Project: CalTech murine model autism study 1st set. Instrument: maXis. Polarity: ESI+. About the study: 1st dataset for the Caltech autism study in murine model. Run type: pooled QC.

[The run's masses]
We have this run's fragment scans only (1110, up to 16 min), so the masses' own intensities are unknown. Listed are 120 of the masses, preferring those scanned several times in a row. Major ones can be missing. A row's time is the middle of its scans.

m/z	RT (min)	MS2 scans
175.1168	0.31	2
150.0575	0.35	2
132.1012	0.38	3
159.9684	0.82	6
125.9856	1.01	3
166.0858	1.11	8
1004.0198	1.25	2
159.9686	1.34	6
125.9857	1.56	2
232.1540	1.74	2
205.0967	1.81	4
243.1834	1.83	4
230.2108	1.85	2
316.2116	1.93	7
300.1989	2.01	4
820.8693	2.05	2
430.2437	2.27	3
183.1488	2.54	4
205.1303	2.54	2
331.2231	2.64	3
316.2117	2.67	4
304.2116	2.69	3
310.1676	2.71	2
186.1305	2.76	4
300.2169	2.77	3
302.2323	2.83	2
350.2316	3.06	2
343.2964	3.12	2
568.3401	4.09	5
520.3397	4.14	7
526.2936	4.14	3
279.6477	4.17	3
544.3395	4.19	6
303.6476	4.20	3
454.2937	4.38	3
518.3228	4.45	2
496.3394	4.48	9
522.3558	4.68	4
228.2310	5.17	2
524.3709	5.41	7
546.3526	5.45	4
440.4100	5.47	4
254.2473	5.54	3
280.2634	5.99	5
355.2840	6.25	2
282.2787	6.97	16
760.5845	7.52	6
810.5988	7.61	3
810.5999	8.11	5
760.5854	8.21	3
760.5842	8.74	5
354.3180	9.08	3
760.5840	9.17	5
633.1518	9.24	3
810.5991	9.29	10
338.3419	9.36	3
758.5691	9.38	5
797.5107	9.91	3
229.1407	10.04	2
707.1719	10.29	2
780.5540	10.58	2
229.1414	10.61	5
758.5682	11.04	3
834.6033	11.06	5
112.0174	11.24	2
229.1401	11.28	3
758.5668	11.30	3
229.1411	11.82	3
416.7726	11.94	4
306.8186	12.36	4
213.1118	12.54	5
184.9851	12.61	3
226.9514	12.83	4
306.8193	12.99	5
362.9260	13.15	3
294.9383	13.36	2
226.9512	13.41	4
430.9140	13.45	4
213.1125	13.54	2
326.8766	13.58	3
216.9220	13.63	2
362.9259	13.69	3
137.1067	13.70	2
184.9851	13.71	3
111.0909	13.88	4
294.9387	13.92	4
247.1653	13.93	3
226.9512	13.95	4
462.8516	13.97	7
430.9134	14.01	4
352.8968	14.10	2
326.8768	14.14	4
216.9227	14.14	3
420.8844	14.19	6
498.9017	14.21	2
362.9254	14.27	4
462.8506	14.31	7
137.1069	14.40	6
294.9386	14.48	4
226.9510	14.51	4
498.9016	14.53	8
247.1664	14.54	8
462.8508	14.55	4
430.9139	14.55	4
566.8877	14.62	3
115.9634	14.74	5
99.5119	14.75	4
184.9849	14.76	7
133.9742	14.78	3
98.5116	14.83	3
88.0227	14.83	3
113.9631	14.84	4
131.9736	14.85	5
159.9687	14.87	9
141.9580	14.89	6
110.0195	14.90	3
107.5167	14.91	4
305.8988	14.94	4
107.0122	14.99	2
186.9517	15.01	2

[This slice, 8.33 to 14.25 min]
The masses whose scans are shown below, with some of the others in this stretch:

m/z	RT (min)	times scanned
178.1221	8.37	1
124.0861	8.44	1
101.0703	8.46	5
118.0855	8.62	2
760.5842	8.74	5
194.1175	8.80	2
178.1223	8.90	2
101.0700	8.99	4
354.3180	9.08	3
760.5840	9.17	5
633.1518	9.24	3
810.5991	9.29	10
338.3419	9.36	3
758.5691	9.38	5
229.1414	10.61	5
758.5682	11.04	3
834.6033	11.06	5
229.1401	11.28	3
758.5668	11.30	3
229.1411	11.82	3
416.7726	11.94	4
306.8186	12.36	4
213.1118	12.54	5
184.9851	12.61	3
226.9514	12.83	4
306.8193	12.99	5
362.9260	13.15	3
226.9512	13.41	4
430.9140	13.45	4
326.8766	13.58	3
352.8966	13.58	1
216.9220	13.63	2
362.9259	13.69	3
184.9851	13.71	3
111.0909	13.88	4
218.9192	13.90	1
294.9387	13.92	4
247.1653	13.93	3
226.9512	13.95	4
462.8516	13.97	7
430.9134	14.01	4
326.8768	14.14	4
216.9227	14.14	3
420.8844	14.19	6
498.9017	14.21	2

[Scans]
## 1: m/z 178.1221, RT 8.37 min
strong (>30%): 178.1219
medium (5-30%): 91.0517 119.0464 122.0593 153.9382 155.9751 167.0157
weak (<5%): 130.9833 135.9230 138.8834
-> Precursor loses C4H8 to 122.0593. C11H16NO+; most likely C11H15NO as [M+H]+. No structure assigned.

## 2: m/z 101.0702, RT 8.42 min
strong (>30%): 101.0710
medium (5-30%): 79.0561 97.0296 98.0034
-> Best ion formula, uncertain: C4H9N2O+. A better scan would help confirm this.

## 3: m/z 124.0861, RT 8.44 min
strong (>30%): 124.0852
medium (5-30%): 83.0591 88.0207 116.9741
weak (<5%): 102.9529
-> Ion formula C6H10N3+; adduct and structure open. A better scan would help confirm this.

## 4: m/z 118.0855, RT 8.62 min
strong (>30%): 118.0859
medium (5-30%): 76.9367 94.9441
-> Best ion formula, uncertain: C5H12NO2+.

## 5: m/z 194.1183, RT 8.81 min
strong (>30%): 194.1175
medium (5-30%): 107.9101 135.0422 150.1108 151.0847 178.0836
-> Best ion formula, uncertain: C11H16NO2+. A better scan would help confirm this.

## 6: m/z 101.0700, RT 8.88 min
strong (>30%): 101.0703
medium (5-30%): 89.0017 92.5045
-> Best ion formula, uncertain: C4H9N2O+. A better scan would help confirm this.

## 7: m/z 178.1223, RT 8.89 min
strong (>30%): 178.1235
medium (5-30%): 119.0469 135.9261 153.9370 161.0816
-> Best ion formula, uncertain: C11H16NO+.

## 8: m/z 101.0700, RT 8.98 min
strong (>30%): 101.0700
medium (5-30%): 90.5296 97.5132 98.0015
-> Best ion formula, uncertain: C4H9N2O+. A better scan would help confirm this.

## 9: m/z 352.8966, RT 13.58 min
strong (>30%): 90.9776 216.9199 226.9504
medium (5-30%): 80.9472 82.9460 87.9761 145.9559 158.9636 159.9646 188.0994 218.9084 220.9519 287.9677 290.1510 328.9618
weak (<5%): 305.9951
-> Reads as inorganic or metal-containing ion. Estimated probability 0.80.

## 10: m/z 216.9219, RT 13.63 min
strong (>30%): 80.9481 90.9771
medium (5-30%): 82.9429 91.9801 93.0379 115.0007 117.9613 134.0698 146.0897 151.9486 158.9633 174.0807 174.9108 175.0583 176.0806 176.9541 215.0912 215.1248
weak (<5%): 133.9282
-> Reads as inorganic or metal-containing ion. Estimated probability 0.80.

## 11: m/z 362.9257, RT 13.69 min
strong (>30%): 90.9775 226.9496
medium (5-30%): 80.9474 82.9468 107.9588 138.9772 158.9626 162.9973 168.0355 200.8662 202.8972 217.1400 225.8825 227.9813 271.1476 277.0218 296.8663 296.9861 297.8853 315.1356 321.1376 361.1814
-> Reads as salt cluster ion. A better scan would help confirm this. Estimated probability 0.78.

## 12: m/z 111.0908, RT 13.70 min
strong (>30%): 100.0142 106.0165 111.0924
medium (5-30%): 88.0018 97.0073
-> Best ion formula, uncertain: C6H11N2+. A better scan would help confirm this.

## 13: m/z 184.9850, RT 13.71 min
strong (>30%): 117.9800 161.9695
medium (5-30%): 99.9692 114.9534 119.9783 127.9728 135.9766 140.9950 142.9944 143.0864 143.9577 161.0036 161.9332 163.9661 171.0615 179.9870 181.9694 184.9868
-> Reads as inorganic or metal-containing ion. Estimated probability 0.80.

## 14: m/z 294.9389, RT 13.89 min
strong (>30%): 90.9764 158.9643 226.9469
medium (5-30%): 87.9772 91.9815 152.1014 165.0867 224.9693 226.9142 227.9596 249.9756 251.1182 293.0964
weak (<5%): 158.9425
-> Reads as salt cluster ion. Estimated probability 0.97.

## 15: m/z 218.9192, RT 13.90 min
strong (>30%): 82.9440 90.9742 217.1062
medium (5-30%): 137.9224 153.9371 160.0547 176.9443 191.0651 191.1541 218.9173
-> Reads as inorganic or metal-containing ion. A better scan would help confirm this. Estimated probability 0.76.

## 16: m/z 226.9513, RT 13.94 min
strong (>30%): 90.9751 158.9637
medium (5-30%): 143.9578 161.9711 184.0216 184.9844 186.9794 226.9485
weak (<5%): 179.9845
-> Reads as salt cluster ion. Estimated probability 0.80.

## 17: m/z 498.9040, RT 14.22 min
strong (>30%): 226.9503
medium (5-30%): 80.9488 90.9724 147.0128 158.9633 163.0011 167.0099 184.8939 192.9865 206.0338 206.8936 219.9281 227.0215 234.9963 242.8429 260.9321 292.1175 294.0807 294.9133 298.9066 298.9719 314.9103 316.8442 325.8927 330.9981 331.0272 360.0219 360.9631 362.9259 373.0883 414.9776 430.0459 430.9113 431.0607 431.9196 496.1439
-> Reads as salt cluster ion. A better scan would help confirm this. Estimated probability 0.56.

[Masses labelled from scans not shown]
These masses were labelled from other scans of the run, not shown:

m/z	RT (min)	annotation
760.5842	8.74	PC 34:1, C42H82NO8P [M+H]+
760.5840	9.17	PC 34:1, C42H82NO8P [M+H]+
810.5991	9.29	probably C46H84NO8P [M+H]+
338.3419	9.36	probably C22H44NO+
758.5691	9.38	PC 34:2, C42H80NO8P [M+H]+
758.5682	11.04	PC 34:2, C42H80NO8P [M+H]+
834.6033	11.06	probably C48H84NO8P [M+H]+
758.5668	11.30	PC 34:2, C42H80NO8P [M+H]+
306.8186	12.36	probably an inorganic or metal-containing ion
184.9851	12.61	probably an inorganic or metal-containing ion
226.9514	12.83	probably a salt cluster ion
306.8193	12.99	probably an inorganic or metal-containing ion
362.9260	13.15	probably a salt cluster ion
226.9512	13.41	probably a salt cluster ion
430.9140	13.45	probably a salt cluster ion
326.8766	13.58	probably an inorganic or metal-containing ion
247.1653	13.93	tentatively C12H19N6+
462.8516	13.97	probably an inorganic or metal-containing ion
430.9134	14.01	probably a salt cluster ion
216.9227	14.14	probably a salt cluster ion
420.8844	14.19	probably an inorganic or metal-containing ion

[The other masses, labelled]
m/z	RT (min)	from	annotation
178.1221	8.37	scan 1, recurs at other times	probably C11H15NO [M+H]+ (perhaps background, or a peak's tail)
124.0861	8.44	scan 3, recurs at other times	probably C6H10N3+ (perhaps background, or a peak's tail)
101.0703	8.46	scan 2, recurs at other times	tentatively C4H9N2O+ (perhaps background, or a peak's tail)
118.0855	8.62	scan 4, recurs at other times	tentatively C5H12NO2+ (perhaps background, or a peak's tail)
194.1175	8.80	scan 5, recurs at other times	tentatively C11H16NO2+ (perhaps background, or a peak's tail)
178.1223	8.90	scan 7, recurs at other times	tentatively C11H16NO+ (perhaps background, or a peak's tail)
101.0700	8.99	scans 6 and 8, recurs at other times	tentatively C4H9N2O+ (perhaps background, or a peak's tail)
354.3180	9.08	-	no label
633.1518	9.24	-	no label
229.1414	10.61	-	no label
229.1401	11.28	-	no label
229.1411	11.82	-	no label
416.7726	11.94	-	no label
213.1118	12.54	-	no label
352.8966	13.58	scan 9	probably an inorganic or metal-containing ion
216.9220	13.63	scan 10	probably an inorganic or metal-containing ion
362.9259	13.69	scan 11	probably a salt cluster ion
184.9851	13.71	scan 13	probably an inorganic or metal-containing ion
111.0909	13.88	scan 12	tentatively C6H11N2+
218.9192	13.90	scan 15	probably an inorganic or metal-containing ion
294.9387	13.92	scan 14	probably a salt cluster ion
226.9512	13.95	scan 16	probably a salt cluster ion
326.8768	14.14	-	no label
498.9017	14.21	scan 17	probably a salt cluster ion